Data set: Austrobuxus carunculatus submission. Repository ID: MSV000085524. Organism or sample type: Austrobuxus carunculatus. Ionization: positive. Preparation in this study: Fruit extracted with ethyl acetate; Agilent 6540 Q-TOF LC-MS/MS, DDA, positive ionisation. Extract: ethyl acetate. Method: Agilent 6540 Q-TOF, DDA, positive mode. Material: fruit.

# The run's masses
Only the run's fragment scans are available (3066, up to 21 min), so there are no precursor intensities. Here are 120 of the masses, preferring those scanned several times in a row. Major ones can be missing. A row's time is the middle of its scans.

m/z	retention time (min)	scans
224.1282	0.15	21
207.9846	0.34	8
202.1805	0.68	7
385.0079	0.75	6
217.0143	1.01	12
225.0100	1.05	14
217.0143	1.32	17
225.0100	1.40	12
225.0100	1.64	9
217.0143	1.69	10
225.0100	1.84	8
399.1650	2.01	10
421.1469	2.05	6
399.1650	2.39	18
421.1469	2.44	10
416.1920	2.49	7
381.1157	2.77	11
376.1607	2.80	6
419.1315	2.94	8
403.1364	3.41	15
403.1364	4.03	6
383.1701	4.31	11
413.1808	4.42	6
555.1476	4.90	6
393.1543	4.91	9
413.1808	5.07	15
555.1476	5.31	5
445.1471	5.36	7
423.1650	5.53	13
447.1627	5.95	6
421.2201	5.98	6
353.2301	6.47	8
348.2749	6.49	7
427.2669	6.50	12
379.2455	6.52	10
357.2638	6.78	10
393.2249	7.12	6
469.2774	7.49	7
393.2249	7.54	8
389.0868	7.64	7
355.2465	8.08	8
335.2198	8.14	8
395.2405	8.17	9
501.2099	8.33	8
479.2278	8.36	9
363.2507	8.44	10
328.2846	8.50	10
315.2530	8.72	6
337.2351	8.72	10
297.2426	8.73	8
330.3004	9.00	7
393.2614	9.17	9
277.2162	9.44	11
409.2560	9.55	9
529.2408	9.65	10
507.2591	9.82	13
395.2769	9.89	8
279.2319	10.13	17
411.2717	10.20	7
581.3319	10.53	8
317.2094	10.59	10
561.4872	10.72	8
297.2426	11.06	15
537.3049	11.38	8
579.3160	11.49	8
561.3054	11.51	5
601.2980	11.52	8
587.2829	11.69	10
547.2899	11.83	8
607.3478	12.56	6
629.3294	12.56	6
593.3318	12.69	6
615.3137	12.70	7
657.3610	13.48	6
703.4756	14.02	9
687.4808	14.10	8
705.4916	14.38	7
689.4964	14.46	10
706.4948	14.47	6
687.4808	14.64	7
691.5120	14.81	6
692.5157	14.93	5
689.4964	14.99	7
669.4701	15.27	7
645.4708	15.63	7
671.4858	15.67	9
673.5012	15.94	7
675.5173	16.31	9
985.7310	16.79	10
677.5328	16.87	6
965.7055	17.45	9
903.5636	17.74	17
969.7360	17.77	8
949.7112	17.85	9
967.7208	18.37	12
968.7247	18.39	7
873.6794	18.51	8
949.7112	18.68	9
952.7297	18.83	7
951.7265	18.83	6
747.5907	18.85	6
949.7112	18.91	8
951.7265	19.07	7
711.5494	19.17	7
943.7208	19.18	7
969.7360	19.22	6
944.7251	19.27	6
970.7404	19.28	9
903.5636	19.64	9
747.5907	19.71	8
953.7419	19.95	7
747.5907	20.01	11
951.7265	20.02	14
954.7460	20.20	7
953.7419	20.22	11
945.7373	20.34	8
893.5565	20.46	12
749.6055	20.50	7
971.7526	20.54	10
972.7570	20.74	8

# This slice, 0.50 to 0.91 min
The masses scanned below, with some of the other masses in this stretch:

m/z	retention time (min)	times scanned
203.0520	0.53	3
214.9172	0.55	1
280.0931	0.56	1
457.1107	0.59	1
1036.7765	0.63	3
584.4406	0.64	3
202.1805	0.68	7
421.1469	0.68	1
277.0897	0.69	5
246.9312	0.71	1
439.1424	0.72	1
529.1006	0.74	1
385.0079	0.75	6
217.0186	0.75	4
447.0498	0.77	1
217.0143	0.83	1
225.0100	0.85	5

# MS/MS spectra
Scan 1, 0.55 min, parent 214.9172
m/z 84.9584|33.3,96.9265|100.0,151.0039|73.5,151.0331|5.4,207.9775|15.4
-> Reads as inorganic or metal-containing ion.

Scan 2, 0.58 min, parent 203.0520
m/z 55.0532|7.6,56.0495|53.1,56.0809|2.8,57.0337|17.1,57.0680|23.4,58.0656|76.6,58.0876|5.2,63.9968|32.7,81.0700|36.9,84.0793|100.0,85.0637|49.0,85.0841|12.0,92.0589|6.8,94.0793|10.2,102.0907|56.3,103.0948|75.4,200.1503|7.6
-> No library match. Formula: undetermined. Fragments with one fitting formula: 57.0337 C3H5O+, 56.0495 C3H6N+.

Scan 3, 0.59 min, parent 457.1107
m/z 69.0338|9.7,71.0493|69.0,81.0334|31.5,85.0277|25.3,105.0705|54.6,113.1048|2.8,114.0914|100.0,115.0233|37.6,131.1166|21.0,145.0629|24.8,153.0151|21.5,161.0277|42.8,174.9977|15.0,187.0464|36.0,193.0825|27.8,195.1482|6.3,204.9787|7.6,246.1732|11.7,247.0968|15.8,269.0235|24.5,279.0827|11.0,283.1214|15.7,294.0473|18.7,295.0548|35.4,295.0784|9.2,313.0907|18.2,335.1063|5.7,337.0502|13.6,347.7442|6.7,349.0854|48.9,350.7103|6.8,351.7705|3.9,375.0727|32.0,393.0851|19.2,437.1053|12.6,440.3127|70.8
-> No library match. Formula: undetermined. Fragments with one fitting formula: 114.0914 C6H12NO+, 81.0334 C5H5O+, 71.0493 C4H7O+, 69.0338 C4H5O+.

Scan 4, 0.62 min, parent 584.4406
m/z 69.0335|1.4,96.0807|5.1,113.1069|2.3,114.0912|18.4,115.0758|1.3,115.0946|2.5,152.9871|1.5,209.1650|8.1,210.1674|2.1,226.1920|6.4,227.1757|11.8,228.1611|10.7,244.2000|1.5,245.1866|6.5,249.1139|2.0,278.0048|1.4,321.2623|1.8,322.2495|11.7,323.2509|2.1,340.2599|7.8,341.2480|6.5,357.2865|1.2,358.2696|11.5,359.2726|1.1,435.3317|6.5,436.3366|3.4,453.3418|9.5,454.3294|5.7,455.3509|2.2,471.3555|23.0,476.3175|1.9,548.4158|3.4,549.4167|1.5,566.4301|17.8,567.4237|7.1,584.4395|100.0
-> Likely NCCCCCC(=O)NCCCCCC(=O)NCCCCCC(=O)NCCCCCC(=O)NCCCCCC(=O)O (C30H57N5O6, [M+H]+).
Peak assignments: 69.0335 C4H5O+; 96.0807 C6H10N+; 113.1069 C6H13N2+; 114.0912 C6H12NO+ from *C(=O)CCCCCN; 115.0758 C6H11O2+ from *CCCCCC(=O)O; 209.1650 C12H21N2O+; 226.1920 C12H24N3O+; 227.1757 C12H23N2O2+ from *C(=O)CCCCCNC(=O)CCCCCN; 228.1611 C15H20N2+•; 245.1866 C12H25N2O3+ from *NCCCCCC(=O)NCCCCCC(=O)O; 249.1139 C15H13N4+; 321.2623 C17H37O5+; 322.2495 C18H32N3O2+; 340.2599 C18H34N3O3+ from *C(=O)CCCCCNC(=O)CCCCCNC(=O)CCCCCN; 357.2865 C18H37N4O3+ from *NC(=O)CCCCCNC(=O)CCCCCNC(=O)CCCCCN; 358.2696 C18H36N3O4+ from *NCCCCCC(=O)NCCCCCC(=O)NCCCCCC(=O)O; 435.3317 C24H43N4O3+; 436.3366 C21H46N3O6+; 453.3418 C24H45N4O4+ from *C(=O)CCCCCNC(=O)CCCCCNC(=O)CCCCCNC(=O)CCCCCN; 548.4158 C30H54N5O4+ (2 H2O lost); 584.4395 C30H58N5O6+ (precursor)
Structure candidates for C30H57N5O6 [M+H]+, most likely first: NCCCCCC(=O)NCCCCCC(=O)NCCCCCC(=O)NCCCCCC(=O)NCCCCCC(=O)O, p=0.78; none of these, p=0.22

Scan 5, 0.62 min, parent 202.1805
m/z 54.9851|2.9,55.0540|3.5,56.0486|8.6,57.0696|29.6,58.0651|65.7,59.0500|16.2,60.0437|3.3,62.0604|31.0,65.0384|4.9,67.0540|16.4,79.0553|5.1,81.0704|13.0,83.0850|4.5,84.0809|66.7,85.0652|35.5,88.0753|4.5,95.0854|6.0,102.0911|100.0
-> [M+H]+, C11H23NO2, CC1(C)CC(O)CC(C)(C)N1CCO, 4-Hydroxy-1-(2-hydroxyethyl)-2,2,6,6-tetramethylpiperidine [level 2].
Peak assignments: 55.0540 C4H7+; 57.0696 C4H9+; 58.0651 C3H8N+; 59.0500 C3H7O+; 62.0604 C2H8NO+; 67.0540 C5H7+; 81.0704 C6H9+; 83.0850 C6H11+; 84.0809 C5H10N+ tetrahydropyridinium (piperidine type); 85.0652 C5H9O+; 95.0854 C7H11+; 102.0911 C5H12NO+

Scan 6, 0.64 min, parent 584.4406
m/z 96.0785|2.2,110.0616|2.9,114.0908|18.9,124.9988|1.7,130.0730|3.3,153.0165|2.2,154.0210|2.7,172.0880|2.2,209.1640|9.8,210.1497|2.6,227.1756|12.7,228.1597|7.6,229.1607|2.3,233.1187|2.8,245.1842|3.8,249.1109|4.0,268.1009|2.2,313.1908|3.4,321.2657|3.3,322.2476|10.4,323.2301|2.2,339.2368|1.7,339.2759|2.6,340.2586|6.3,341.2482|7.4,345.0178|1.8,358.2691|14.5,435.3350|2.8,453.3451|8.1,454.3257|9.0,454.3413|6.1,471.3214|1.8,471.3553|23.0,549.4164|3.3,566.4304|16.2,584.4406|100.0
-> Likely NCCCCCC(=O)NCCCCCC(=O)NCCCCCC(=O)NCCCCCC(=O)NCCCCCC(=O)O (C30H57N5O6, [M+H]+).
Peak assignments: 114.0908 C6H12NO+ from *C(=O)CCCCCN; 124.9988 C4HN2O3+; 209.1640 C12H21N2O+; 227.1756 C12H23N2O2+ from *C(=O)CCCCCNC(=O)CCCCCN; 228.1597 C12H22NO3+ from *CCCCCC(=O)NCCCCCC(=O)O; 233.1187 C17H15N+•; 313.1908 C19H25N2O2+; 322.2476 C18H32N3O2+; 339.2759 C18H35N4O2+; 340.2586 C18H34N3O3+ from *C(=O)CCCCCNC(=O)CCCCCNC(=O)CCCCCN; 358.2691 C18H36N3O4+ from *NCCCCCC(=O)NCCCCCC(=O)NCCCCCC(=O)O; 454.3257 C24H44N3O5+ from *CCCCCC(=O)NCCCCCC(=O)NCCCCCC(=O)NCCCCCC(=O)O; 454.3413 C28H44N3O2+; 584.4406 C30H58N5O6+ (precursor)
Structure candidates for C30H57N5O6 [M+H]+, most likely first: NCCCCCC(=O)NCCCCCC(=O)NCCCCCC(=O)NCCCCCC(=O)NCCCCCC(=O)O, p=0.76; none of these, p=0.24

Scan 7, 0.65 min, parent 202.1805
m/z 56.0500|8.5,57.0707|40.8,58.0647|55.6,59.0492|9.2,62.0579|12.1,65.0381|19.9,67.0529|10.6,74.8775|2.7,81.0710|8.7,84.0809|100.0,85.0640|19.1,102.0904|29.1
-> Likely formula C11H23NO2 ([M+H]+, ion C11H24NO2+).
Peak assignments: 56.0500 C3H6N+; 57.0707 C4H9+; 58.0647 C3H8N+; 59.0492 C3H7O+; 65.0381 C5H5+; 84.0809 C5H10N+; 85.0640 C5H9O+; 102.0904 C5H12NO+
Structure candidates for C11H23NO2 [M+H]+, most likely first: 4-Hydroxy-1-(2-hydroxyethyl)-2,2,6,6-tetramethylpiperidine, CC1(C)CC(O)CC(C)(C)N1CCO, p=0.21; none of these, p=0.79

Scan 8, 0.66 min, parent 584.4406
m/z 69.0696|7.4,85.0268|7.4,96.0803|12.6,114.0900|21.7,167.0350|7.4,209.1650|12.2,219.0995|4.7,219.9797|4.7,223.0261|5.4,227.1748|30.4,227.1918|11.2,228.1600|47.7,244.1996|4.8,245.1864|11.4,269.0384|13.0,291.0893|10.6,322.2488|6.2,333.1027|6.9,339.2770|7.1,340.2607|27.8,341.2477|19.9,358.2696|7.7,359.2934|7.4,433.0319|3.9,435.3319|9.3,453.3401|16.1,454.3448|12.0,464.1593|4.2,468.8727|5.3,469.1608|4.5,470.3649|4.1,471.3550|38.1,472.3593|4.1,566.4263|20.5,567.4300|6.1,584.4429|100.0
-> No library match. Formula: undetermined. Fragments with one fitting formula: 96.0803 C6H10N+, 69.0696 C5H9+.

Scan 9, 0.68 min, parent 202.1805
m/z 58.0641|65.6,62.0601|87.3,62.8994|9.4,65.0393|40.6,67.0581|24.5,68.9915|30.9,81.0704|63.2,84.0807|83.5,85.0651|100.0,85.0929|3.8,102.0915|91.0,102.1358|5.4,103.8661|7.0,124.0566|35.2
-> Likely 4-Hydroxy-1-(2-hydroxyethyl)-2,2,6,6-tetramethylpiperidine, CC1(C)CC(O)CC(C)(C)N1CCO (C11H23NO2, [M+H]+). Likely class: Piperidines.
Peak assignments: 58.0641 C3H8N+; 62.0601 C2H8NO+; 65.0393 C5H5+; 81.0704 C6H9+; 84.0807 C5H10N+ tetrahydropyridinium (piperidine type); 85.0651 C5H9O+; 102.0915 C5H12NO+
Structure candidates for C11H23NO2 [M+H]+, most likely first: 4-Hydroxy-1-(2-hydroxyethyl)-2,2,6,6-tetramethylpiperidine, CC1(C)CC(O)CC(C)(C)N1CCO, p=0.77; none of these, p=0.23

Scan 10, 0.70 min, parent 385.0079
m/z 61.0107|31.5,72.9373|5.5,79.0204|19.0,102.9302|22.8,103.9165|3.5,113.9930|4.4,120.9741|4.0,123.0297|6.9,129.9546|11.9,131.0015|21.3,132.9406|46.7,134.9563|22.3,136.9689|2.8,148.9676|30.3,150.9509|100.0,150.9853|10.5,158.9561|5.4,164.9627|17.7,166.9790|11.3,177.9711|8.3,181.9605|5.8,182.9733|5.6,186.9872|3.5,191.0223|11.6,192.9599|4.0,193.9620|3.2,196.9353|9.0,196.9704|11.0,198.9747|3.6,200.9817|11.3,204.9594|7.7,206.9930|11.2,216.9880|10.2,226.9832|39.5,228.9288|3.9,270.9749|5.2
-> Reads as inorganic or metal-containing ion.

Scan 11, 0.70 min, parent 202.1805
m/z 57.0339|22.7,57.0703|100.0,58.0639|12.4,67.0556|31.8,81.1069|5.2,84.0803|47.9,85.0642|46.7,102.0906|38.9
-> Likely formula C11H23NO2 ([M+H]+, ion C11H24NO2+).
Peak assignments: 57.0339 C3H5O+; 57.0703 C4H9+; 84.0803 C5H10N+; 85.0642 C5H9O+; 102.0906 C5H12NO+
Structure candidates for C11H23NO2 [M+H]+, most likely first: 4-Hydroxy-1-(2-hydroxyethyl)-2,2,6,6-tetramethylpiperidine, CC1(C)CC(O)CC(C)(C)N1CCO, p=0.21; none of these, p=0.79

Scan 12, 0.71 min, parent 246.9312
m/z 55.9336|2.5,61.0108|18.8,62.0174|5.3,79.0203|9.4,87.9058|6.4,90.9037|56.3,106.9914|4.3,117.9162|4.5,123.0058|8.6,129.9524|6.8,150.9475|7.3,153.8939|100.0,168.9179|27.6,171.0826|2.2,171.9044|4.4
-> Reads as inorganic or metal-containing ion.

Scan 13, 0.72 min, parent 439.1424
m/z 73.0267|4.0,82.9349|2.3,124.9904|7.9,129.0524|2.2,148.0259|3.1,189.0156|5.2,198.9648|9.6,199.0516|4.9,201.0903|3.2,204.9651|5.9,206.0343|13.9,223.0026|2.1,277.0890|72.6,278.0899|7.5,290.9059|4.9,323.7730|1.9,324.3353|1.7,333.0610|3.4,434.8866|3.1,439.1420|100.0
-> Best ion formula, uncertain: C15H28NaO13+.
Peak assignments: 201.0903 C13H13O2+; 277.0890 C9H18NaO8+; 439.1420 C15H28NaO13+ (precursor)

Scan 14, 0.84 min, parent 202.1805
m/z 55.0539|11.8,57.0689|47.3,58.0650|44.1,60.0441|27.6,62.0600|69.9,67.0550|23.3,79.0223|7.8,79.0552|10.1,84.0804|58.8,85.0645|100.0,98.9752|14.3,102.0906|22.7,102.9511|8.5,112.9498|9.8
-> C11H23NO2, [M+H]+: 4-Hydroxy-1-(2-hydroxyethyl)-2,2,6,6-tetramethylpiperidine or an isomer (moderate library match). CC1(C)CC(O)CC(C)(C)N1CCO.
Peak assignments: 55.0539 C4H7+; 57.0689 C4H9+; 58.0650 C3H8N+; 62.0600 C2H8NO+; 67.0550 C5H7+; 84.0804 C5H10N+; 85.0645 C5H9O+; 102.0906 C5H12NO+

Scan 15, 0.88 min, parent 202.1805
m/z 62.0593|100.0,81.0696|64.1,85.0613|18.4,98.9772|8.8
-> Likely formula C11H23NO2 ([M+H]+, ion C11H24NO2+).
Peak assignments: 62.0593 C2H8NO+; 81.0696 C6H9+
Structure candidates for C11H23NO2 [M+H]+, most likely first: N-(2-hydroxyethyl)nonanamide, CCCCCCCCC(=O)NCCO, p=0.37; 4-Hydroxy-1-(2-hydroxyethyl)-2,2,6,6-tetramethylpiperidine, CC1(C)CC(O)CC(C)(C)N1CCO, p=0.12; N-(2-hydroxyethyl)-7-methyloctanamide, CC(C)CCCCCC(=O)NCCO, p=0.11; none of these, p=0.40

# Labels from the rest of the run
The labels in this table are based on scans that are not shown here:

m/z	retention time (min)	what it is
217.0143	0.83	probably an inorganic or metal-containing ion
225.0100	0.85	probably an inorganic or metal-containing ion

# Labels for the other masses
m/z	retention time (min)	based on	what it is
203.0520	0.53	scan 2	unlabelled
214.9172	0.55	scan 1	probably an inorganic or metal-containing ion
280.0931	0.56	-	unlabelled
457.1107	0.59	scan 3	unlabelled
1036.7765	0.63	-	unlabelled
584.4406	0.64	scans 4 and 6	likely NCCCCCC(=O)NCCCCCC(=O)NCCCCCC(=O)NCCCCCC(=O)NCCCCCC(=O)O, C30H57N5O6 [M+H]+, usually a lab contaminant
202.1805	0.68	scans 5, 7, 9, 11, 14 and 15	putatively 4-Hydroxy-1-(2-hydroxyethyl)-2,2,6,6-tetramethylpiperidine, C11H23NO2 [M+H]+, usually a lab contaminant
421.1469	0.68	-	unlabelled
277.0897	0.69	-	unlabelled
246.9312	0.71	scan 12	probably an inorganic or metal-containing ion
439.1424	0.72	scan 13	tentatively C15H28NaO13+
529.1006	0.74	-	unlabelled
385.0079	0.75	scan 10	probably an inorganic or metal-containing ion
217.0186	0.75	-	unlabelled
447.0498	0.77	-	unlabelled